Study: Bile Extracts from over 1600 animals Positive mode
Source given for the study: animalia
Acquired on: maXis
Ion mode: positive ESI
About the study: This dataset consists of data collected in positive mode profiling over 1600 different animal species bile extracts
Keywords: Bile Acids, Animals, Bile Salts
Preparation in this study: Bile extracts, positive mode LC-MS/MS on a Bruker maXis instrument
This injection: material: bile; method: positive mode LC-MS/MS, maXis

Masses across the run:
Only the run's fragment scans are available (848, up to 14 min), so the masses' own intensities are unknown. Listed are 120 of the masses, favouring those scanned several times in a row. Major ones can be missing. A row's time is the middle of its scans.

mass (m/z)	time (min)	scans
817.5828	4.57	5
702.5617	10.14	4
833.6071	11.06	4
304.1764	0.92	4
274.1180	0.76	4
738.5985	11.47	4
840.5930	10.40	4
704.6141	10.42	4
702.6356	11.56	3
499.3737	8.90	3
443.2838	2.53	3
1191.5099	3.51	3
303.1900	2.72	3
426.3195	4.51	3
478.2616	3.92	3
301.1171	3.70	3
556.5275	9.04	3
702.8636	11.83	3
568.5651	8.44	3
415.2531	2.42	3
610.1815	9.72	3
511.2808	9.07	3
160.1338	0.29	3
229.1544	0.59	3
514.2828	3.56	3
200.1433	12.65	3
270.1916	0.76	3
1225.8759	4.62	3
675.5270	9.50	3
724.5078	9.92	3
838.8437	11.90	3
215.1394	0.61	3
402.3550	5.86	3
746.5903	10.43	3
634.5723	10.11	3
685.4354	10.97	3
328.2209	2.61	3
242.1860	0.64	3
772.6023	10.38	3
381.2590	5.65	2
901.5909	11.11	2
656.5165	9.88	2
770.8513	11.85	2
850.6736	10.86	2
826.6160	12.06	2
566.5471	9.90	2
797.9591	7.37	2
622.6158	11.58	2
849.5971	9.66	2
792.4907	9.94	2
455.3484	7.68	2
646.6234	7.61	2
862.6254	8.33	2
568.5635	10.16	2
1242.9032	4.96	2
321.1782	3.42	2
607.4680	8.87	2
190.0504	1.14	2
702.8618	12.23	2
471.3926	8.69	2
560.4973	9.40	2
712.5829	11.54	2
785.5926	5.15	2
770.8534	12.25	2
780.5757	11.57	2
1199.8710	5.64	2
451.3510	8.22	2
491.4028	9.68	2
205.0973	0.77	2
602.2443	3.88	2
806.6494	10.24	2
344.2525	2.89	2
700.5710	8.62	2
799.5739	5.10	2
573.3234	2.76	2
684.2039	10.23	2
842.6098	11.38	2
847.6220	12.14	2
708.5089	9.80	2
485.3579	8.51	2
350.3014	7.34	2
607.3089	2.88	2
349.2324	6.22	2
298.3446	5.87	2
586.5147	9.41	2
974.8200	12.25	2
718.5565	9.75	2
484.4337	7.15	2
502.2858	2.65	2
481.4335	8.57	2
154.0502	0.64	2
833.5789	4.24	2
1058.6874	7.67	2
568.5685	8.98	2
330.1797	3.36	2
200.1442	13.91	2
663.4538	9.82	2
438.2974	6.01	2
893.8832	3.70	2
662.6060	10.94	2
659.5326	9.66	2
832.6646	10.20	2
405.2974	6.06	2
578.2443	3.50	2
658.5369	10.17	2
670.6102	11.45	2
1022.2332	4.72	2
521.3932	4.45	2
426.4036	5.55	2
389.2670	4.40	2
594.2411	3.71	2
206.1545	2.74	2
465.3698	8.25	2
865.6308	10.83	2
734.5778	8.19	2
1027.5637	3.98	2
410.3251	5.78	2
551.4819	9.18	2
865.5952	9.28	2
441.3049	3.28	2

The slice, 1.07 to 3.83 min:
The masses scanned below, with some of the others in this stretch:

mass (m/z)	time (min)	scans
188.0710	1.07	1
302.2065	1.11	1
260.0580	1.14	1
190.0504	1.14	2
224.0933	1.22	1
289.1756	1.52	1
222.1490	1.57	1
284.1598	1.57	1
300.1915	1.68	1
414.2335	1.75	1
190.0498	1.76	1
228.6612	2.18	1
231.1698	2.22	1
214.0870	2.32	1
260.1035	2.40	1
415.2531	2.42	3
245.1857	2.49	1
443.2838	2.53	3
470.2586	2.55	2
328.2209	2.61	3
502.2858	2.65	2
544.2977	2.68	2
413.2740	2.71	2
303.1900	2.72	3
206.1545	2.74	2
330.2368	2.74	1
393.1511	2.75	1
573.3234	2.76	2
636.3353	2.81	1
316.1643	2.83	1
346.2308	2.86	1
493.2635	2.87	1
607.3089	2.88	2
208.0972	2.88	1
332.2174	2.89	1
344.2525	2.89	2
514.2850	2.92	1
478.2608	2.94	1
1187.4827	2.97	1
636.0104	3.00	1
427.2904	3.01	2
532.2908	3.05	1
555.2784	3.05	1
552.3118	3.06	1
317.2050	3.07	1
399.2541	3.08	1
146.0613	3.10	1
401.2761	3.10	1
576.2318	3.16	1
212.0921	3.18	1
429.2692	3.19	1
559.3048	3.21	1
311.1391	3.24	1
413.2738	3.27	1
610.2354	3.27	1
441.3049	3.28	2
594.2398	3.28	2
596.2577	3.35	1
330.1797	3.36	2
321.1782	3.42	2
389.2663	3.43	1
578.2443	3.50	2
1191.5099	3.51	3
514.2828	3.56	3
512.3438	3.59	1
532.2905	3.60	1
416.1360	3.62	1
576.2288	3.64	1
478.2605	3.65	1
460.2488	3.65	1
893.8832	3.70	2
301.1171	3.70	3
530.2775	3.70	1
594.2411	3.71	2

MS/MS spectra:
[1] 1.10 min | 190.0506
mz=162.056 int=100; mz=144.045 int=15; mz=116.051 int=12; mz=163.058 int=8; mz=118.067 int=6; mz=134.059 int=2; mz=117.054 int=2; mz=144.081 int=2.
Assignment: Likely Kynurenic acid, O=C(O)c1cc(=O)c2ccccc2[nH]1 (C10H7NO3, [M+H]+). Likely class: Quinolines and derivatives.
Ranked candidates for C10H7NO3 [M+H]+:
- Kynurenic acid, O=C(O)c1cc(=O)c2ccccc2[nH]1 (0.79)
- 8-hydroxy-2-quinolinecarboxylic acid, O=C(O)c1ccc2cccc(O)c2n1 (0.05)
- other (0.16)

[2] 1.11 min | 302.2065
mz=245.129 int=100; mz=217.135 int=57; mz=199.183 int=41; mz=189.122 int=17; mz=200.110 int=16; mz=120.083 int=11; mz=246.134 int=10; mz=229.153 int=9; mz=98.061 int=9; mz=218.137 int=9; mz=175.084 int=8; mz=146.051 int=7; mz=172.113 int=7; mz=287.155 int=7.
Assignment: No confident match or formula.

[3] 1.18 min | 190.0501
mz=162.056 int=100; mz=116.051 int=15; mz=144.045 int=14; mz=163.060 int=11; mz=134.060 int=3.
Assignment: Likely Kynurenic acid, O=C(O)c1cc(=O)c2ccccc2[nH]1 (C10H7NO3, [M+H]+). Likely class: Quinolines and derivatives.
Ranked candidates for C10H7NO3 [M+H]+:
- Kynurenic acid, O=C(O)c1cc(=O)c2ccccc2[nH]1 (0.80)
- 8-hydroxy-2-quinolinecarboxylic acid, O=C(O)c1ccc2cccc(O)c2n1 (0.05)
- other (0.15)

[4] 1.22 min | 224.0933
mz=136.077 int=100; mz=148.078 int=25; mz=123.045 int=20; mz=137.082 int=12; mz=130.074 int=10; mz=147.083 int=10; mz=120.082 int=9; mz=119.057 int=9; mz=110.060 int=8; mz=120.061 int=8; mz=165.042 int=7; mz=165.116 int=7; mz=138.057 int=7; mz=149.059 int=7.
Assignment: Small ions: 120.082 C8H10N+.

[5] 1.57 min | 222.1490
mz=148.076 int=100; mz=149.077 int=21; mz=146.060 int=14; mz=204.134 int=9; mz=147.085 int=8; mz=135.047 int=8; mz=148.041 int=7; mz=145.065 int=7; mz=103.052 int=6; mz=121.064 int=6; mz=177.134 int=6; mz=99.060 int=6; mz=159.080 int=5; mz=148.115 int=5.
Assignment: Best ion formula, uncertain: C13H20NO2+.

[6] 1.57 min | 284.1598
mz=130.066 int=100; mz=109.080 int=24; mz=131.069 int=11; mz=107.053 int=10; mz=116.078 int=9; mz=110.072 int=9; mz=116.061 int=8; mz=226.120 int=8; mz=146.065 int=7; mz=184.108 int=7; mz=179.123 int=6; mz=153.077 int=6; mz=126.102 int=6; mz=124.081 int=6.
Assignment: Ranked ion formulas (unconfirmed): C13H22N3O4+, score 0.11.

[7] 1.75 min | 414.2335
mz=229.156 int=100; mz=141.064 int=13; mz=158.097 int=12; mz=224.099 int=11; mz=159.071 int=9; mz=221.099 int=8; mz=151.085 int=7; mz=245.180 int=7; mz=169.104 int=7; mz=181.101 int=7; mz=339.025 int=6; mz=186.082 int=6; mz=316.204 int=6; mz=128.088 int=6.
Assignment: Small ions: 158.097 C11H12N+.

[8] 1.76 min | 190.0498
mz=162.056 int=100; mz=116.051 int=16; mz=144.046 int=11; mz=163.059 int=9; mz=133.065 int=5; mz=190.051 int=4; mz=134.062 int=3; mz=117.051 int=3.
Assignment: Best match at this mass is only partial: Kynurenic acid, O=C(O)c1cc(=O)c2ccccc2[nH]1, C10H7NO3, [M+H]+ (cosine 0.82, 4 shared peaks). Ranked ion formulas (unconfirmed): C10H8NO3+, score 0.95. Top candidate: [M+H]+ of C10H7NO3. Assuming C10H8NO3+: fragments: 162.056 C9H8NO2+, 144.046 C9H6NO+. Neutral losses: CO to 162.056, CH2O2 to 144.046.

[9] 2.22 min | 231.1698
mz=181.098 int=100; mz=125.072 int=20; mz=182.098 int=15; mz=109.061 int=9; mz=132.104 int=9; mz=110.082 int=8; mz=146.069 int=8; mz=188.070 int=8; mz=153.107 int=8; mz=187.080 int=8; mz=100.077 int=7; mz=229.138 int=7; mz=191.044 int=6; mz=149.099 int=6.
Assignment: Small ions: 100.077 C5H10NO+.

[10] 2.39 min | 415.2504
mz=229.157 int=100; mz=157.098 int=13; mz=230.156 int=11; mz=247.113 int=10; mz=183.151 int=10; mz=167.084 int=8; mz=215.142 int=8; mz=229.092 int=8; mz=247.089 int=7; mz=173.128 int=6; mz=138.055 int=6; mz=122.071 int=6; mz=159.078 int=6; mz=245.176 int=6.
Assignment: Ion C19H35N4O6+, likely [M+H]+ of C19H34N4O6; structure open. A better scan would help confirm this.

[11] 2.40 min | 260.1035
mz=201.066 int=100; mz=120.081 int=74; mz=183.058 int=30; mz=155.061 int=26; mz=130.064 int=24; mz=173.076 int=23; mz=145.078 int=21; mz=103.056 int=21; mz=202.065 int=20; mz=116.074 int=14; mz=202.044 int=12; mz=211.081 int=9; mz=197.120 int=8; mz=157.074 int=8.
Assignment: Ion C13H14N3O3+, likely [M+H]+ of C13H13N3O3; structure open. A better scan would help confirm this.
Ranked candidates for C13H13N3O3 [M+H]+:
- 2-acetamido-3-quinoxalin-2-ylpropanoic acid, CC(=O)NC(Cc1cnc2ccccc2n1)C(=O)O (0.08)
- CC(=O)NC(Cc1ncnc2ccccc12)C(=O)O (in silico) (0.04)
- other (0.88)

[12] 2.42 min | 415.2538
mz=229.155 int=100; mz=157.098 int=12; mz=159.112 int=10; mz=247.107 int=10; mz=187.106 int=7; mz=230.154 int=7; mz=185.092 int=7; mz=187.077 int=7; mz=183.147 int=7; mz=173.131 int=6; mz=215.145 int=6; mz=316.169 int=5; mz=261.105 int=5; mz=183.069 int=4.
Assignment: Ion C19H35N4O6+, likely [M+H]+ of C19H34N4O6; structure open. Likely class: Polypeptides. A better scan would help confirm this.
Ranked candidates for C19H34N4O6 [M+H]+:
- CC(C)C(NC(=O)C1CCCN1C(=O)C(NC(=O)C(N)C(C)O)C(C)C)C(=O)O (in silico) (0.04)
- CCC(C)C(NC(=O)C(N)CO)C(=O)N1CCCC1C(=O)NC(C(=O)O)C(C)C (in silico) (0.03)
- CC(C)CC(NC(=O)C(N)CO)C(=O)N1CCCC1C(=O)NC(C(=O)O)C(C)C (in silico) (0.03)
- other (0.90)

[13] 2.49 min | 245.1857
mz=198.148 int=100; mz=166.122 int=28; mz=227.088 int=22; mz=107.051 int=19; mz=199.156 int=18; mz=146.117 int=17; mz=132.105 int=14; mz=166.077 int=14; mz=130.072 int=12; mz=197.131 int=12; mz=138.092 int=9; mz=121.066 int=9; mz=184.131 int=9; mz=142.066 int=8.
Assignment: Fragments: 198.148 C11H20NO2+, 166.122 C10H16NO+, 146.117 C7H16NO2+. Best ion formula, uncertain: C12H25N2O3+.

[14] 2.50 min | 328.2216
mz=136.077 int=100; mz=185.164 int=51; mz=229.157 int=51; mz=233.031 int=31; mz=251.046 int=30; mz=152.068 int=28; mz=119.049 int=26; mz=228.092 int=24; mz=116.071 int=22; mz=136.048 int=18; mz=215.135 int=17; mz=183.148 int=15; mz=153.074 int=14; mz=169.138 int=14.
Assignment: Ion C16H30N3O4+, likely [M+H]+ of C16H29N3O4; structure open. A better scan would help confirm this.

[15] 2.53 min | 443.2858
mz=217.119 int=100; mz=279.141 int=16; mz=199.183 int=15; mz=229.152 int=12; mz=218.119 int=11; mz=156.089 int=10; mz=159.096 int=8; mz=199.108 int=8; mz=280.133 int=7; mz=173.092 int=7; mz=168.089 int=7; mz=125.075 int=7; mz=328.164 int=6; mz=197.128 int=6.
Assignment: Best ion formula, uncertain: C21H39N4O6+. This spectrum alone may not be enough to confirm it.

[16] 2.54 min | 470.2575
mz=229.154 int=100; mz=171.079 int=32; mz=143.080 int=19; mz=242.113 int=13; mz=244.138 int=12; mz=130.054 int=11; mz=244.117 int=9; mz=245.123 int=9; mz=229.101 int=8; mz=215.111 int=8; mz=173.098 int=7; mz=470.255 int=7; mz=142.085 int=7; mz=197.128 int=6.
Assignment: Not annotated.

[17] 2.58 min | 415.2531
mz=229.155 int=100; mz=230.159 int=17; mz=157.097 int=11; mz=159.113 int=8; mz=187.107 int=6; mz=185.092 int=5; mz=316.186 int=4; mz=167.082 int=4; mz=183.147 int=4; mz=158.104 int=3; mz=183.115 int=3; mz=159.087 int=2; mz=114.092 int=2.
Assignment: Fragment formulas: 229.155 C11H21N2O3+, 159.113 C7H15N2O2+, 157.097 C7H13N2O2+. Best ion formula, uncertain: C19H35N4O6+.
Ranked candidates for C19H34N4O6 [M+H]+:
- CCC(C)C(NC(=O)C1CCCN1C(=O)C(NC(=O)C(N)CO)C(C)C)C(=O)O (0.40)
- other (0.60)

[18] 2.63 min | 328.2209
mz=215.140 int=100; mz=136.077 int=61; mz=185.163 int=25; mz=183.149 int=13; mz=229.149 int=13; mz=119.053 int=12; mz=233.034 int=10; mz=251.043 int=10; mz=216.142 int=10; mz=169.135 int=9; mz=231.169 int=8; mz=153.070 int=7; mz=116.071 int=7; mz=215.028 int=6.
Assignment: Peaks explained: 215.140 C10H19N2O3+, 136.077 C8H10NO+. Ion C16H30N3O4+, likely [M+H]+ of C16H29N3O4; structure open.

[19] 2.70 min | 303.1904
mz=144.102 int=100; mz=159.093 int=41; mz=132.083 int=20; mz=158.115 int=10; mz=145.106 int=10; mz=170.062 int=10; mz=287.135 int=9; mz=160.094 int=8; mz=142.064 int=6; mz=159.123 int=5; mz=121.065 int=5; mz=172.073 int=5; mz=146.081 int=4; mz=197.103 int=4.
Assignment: Ion C14H27N2O5+, likely [M+H]+ of C14H26N2O5; structure open. A better scan would help confirm this.

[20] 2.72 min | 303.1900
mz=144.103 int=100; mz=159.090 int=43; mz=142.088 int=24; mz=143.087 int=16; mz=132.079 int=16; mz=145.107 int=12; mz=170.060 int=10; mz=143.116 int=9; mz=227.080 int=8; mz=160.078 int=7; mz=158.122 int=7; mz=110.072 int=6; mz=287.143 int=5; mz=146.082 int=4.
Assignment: Ion C14H27N2O5+, likely [M+H]+ of C14H26N2O5; structure open. A better scan would help confirm this.

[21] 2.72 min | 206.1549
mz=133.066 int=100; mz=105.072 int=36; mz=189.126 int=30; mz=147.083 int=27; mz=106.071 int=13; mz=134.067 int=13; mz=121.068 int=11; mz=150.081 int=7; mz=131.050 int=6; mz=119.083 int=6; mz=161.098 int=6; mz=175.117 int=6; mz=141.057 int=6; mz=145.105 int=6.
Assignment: Best ion formula, uncertain: C13H20NO+. A better scan would help confirm this.

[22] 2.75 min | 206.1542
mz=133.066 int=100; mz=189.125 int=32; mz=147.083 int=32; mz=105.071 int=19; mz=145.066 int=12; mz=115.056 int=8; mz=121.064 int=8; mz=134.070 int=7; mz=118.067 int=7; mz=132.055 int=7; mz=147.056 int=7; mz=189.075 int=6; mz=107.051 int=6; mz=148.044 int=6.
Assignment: Best ion formula, uncertain: C13H20NO+.

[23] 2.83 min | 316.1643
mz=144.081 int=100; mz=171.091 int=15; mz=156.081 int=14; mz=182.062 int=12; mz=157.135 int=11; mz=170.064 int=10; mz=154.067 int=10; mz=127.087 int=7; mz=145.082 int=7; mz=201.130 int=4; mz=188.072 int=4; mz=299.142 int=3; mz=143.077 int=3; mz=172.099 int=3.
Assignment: Ion C17H22N3O3+, likely [M+H]+ of C17H21N3O3; structure open. Likely class: Carboxylic acids and derivatives.
Ranked candidates for C17H21N3O3 [M+H]+:
- CC(C)C(NC(=O)C1Cc2c([nH]c3ccccc23)CN1)C(=O)O (in silico) (0.20)
- CC(C)C(NC(=O)N1CCc2c([nH]c3ccccc23)C1)C(=O)O (0.04)
- other (0.76)

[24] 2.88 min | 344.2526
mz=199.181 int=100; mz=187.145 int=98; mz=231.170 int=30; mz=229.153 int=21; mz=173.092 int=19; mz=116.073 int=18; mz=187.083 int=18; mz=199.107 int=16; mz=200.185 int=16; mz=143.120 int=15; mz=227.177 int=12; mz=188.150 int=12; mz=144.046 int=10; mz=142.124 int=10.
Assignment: Best ion formula, uncertain: C17H34N3O4+.
Ranked candidates for C17H33N3O4 [M+H]+:
- Leu-Leu-Val, CC(C)CC(N)C(=O)NC(CC(C)C)C(=O)NC(C(=O)O)C(C)C (0.23)
- Ile-Ile-Val, CCC(C)C(N)C(=O)NC(C(=O)NC(C(=O)O)C(C)C)C(C)CC (0.04)
- other (0.73)

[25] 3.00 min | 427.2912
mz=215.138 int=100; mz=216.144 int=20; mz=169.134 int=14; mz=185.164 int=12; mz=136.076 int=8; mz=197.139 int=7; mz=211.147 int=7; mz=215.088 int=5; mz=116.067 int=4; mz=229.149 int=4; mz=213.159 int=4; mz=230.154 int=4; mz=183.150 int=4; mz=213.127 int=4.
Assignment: Ion C21H39N4O5+, likely [M+H]+ of C21H38N4O5; structure open. Likely class: Polypeptides. A better scan would help confirm this.
Ranked candidates for C21H38N4O5 [M+H]+:
- CC(C)CC(NC(=O)C(N)C(C)C)C(=O)N1CCCC1C(=O)NC(C(=O)O)C(C)C (0.18)
- CCC(C)C(NC(=O)C(N)C(C)C)C(=O)N1CCCC1C(=O)NC(C(=O)O)C(C)C (in silico) (0.07)
- other (0.75)

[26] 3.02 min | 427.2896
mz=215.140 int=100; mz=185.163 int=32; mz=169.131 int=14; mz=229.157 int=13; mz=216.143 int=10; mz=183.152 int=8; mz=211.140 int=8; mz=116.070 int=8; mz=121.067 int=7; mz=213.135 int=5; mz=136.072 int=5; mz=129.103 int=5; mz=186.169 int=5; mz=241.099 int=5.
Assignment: Assigned ions: 215.140 C10H19N2O3+, 213.135 C9H17N4O2+, 211.140 C6H19N4O4+, 136.072 C3H10N3O3+, 129.103 C6H13N2O+. Ion C21H39N4O5+, likely [M+H]+ of C21H38N4O5; structure open. Likely class: Polypeptides.
Ranked candidates for C21H38N4O5 [M+H]+:
- CC(C)CC(NC(=O)C(N)C(C)C)C(=O)N1CCCC1C(=O)NC(C(=O)O)C(C)C (0.20)
- CCC(C)C(NC(=O)C(N)C(C)C)C(=O)N1CCCC1C(=O)NC(C(=O)O)C(C)C (in silico) (0.08)
- other (0.72)

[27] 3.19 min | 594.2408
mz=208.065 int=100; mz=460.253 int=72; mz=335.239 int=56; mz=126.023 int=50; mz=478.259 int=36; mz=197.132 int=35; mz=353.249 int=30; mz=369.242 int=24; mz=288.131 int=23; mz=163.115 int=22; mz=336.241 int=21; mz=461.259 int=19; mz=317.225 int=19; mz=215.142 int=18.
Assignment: Peaks explained: 208.065 C7H14NO4S+, 126.023 C2H8NO3S+. Ion C26H44NO10S2+, likely [M+H]+ of C26H43NO10S2; structure open. Likely class: Steroids and steroid derivatives.
Ranked candidates for C26H43NO10S2 [M+H]+:
- CC(CCC(=O)NCCS(=O)(=O)O)C1CCC2C3C(=O)CC4CC(OS(=O)(=O)O)CCC4(C)C3CC(O)C12C (in silico) (0.06)
- CC(CCC(=O)NCCS(=O)(=O)O)C1CCC2C3C(OS(=O)(=O)O)CC4CC(=O)CCC4(C)C3CC(O)C12C (in silico) (0.04)
- other (0.90)

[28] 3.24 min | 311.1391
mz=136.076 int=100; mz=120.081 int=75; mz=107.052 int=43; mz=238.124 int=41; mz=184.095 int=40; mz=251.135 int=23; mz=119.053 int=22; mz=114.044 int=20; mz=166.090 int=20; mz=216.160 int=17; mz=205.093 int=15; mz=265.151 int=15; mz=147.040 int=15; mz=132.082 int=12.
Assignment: Best ion formula, uncertain: C18H19N2O3+.
Ranked candidates for C18H18N2O3 [M+H]+:
- cyclo(L-Tyr-Phe), O=C1NC(Cc2ccc(O)cc2)C(=O)NC1Cc1ccccc1 (0.23)
- other (0.77)

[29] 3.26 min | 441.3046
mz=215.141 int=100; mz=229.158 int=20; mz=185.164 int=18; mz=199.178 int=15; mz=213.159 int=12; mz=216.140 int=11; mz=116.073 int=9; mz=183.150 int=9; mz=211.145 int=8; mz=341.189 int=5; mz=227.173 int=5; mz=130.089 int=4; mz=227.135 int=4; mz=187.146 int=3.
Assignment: Ion C22H41N4O5+, likely [M+H]+ of C22H40N4O5; structure open.
Ranked candidates for C22H40N4O5 [M+H]+:
- CC(C)CC(N)C(=O)NC(CC(C)C)C(=O)N1CCCC1C(=O)NC(C(=O)O)C(C)C (in silico) (0.04)
- CCC(C)C(NC(=O)C(N)CC(C)C)C(=O)N1CCCC1C(=O)NC(C(=O)O)C(C)C (in silico) (0.04)
- CCC(C)C(N)C(=O)NC(C(=O)N1CCCC1C(=O)NC(C(=O)O)C(C)C)C(C)CC (in silico) (0.03)
- CCC(C)C(N)C(=O)NC(CC(C)C)C(=O)N1CCCC1C(=O)NC(C(=O)O)C(C)C (in silico) (0.03)
- other (0.86)

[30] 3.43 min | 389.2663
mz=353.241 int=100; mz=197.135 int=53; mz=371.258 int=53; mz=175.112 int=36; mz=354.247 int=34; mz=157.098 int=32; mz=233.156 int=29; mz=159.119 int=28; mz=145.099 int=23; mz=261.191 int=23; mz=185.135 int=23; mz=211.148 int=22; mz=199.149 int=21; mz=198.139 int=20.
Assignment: The ion is C24H37O4+. Some main peaks are unassigned, so the spectrum may be mixed.

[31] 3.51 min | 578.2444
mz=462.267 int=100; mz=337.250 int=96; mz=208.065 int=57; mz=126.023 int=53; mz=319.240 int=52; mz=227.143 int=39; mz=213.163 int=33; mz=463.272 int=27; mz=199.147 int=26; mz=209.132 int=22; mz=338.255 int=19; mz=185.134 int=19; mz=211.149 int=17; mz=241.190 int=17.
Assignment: Peaks explained: 337.250 C24H33O+, 208.065 C7H14NO4S+. Tentatively 3-Sulfocholyltaurine, CC(CCC(=O)NCCS(=O)(=O)O)C1CCC2C3C(O)CC4CC(OS(=O)(=O)O)CCC4(C)C3CC(O)C12C or a related isomer (C26H45NO10S2, [M+H-H2O]+).
Ranked candidates:
- 3-Sulfocholyltaurine, CC(CCC(=O)NCCS(=O)(=O)O)C1CCC2C3C(O)CC4CC(OS(=O)(=O)O)CCC4(C)C3CC(O)C12C as [M+H-H2O]+ (0.38)
- CC(CCC(=O)NCCS(=O)(=O)O)C1CCC2C3C(O)C=C4CC(OS(=O)(=O)O)CCC4(C)C3CCC12C as [M+H]+ (0.06)
- CC(CCC(=O)NCCS(=O)(=O)O)C1CCC2C3C(OS(=O)(=O)O)CC4CC(O)CCC4(C)C3CC(O)C12C as [M+H-H2O]+ (0.05)
- other (0.51)

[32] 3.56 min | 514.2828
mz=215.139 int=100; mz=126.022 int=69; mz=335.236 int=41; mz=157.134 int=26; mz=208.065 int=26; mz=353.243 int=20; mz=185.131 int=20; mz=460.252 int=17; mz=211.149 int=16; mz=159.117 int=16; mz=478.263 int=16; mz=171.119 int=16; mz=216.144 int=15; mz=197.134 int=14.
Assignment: Ion C26H44NO7S+, likely [M+H]+ of C26H43NO7S; structure open. Likely class: Steroids and steroid derivatives.
Ranked candidates for C26H43NO7S [M+H]+:
- CC(CCC(=O)NCCS(=O)(=O)O)C1CCC2C3C(=O)C(O)C4CC(O)CCC4(C)C3CCC12C (in silico) (0.10)
- 7-oxo-taurodeoxycholate, CC(CCC(=O)NCCS(=O)(=O)O)C1CCC2C3C(=O)CC4CC(O)CCC4(C)C3CC(O)C12C (0.05)
- other (0.85)

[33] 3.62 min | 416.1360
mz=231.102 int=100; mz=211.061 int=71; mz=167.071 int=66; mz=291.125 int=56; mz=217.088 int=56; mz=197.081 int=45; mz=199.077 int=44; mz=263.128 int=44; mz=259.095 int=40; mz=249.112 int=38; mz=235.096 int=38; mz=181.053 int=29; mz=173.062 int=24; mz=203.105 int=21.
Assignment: Ranked ion formulas (unconfirmed): C18H26NO8S+, score 0.26.

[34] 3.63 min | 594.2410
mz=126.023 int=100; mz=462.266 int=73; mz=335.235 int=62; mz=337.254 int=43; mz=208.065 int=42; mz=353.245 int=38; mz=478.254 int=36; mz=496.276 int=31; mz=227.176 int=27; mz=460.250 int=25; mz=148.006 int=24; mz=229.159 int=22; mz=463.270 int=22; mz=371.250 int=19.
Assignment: Fragments: 496.276 C26H42NO6S+, 353.245 C24H33O2+, 335.235 C24H31O+, 208.065 C7H14NO4S+, 148.006 C4H6NO3S+, 126.023 C2H8NO3S+. Best ion formula, uncertain: C26H44NO10S2+.

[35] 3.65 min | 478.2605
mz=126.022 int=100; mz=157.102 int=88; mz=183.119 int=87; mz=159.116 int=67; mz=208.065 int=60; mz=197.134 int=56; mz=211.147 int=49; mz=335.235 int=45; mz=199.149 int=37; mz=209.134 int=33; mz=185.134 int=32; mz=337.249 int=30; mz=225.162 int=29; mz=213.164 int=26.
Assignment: Level 3: related to the [M+H-2H2O]+ ion of (((3a,7a,14a)-3,7,14-trihydroxy-24-oxocholan-24-yl)amino)ethanesulfonic acid, CC(CCC(=O)NCCS(=O)(=O)O)C1CCC2(O)C3C(O)CC4CC(O)CCC4(C)C3CCC12C, with -H2 (-2.0157 Da). That gives C26H40NO5S+. The scaffold is a hypothesis.

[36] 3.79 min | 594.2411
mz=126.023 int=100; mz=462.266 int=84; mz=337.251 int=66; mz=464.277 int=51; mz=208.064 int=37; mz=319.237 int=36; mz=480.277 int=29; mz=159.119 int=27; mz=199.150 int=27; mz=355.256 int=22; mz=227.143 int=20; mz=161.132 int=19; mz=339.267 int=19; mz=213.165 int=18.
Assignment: Best ion formula, uncertain: C26H44NO10S2+. Another ion of the same compound would help confirm this.

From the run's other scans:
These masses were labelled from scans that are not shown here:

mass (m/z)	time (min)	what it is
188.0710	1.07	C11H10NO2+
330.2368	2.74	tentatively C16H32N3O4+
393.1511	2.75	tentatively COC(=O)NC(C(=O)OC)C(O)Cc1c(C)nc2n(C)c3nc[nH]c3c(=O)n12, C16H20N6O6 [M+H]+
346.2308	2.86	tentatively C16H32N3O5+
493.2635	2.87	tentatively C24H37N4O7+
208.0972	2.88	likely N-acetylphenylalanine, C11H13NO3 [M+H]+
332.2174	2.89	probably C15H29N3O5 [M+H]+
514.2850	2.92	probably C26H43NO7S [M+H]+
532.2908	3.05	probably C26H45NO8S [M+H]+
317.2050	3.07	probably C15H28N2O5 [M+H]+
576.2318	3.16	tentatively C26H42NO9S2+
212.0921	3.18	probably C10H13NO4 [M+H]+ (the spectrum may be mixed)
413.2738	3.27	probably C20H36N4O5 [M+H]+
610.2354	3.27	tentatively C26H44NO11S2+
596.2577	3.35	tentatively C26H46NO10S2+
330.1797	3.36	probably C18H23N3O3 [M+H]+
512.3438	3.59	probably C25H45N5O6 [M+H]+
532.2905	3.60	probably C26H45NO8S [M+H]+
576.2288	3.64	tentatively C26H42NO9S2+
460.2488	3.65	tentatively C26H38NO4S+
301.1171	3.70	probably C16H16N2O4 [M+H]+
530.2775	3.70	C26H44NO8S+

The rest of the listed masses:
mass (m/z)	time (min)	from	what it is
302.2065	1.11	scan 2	no label
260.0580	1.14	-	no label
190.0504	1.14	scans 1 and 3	likely Kynurenic acid, C10H7NO3 [M+H]+
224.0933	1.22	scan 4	no label
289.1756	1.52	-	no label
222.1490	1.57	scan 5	tentatively C13H20NO2+
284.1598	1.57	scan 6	no label
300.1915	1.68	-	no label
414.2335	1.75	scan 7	no label
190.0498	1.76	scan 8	no label
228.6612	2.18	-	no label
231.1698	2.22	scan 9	no label
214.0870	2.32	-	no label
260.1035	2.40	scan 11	probably C13H13N3O3 [M+H]+
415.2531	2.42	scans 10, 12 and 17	probably C19H34N4O6 [M+H]+
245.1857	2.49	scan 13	tentatively C12H25N2O3+
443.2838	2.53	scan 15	tentatively C21H39N4O6+
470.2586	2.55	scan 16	no label
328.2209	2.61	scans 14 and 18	probably C16H29N3O4 [M+H]+
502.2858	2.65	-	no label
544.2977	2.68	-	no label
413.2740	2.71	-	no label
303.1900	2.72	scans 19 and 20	probably C14H26N2O5 [M+H]+
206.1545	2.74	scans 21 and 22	tentatively C13H20NO+
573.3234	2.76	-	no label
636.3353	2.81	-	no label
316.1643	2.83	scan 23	probably C17H21N3O3 [M+H]+
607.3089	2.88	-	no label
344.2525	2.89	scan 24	tentatively C17H34N3O4+
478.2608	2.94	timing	probably [M+H-2H2O]+ of the molecule that gives 514.2850 (C26H43NO7S)
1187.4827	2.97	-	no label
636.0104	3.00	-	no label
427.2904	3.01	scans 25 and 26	probably C21H38N4O5 [M+H]+
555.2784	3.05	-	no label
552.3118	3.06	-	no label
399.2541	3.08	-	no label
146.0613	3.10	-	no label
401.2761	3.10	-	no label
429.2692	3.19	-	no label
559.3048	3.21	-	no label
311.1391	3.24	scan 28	tentatively C18H19N2O3+
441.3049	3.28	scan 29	probably C22H40N4O5 [M+H]+
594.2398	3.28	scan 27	probably C26H43NO10S2 [M+H]+
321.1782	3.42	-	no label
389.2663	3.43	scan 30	probably C24H37O4+ (the spectrum may be mixed)
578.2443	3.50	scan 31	tentatively 3-Sulfocholyltaurine or an isomer, C26H45NO10S2 [M+H-H2O]+
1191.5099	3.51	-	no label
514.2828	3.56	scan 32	probably C26H43NO7S [M+H]+
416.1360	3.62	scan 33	no label
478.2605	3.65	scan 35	C26H40NO5S+
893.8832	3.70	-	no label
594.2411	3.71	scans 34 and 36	tentatively C26H44NO10S2+

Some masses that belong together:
- At 2.92 min, 2 masses probably come from one molecule, C26H43NO7S: 514.2850 [M+H]+ and 478.2608 [M+H-2H2O]+.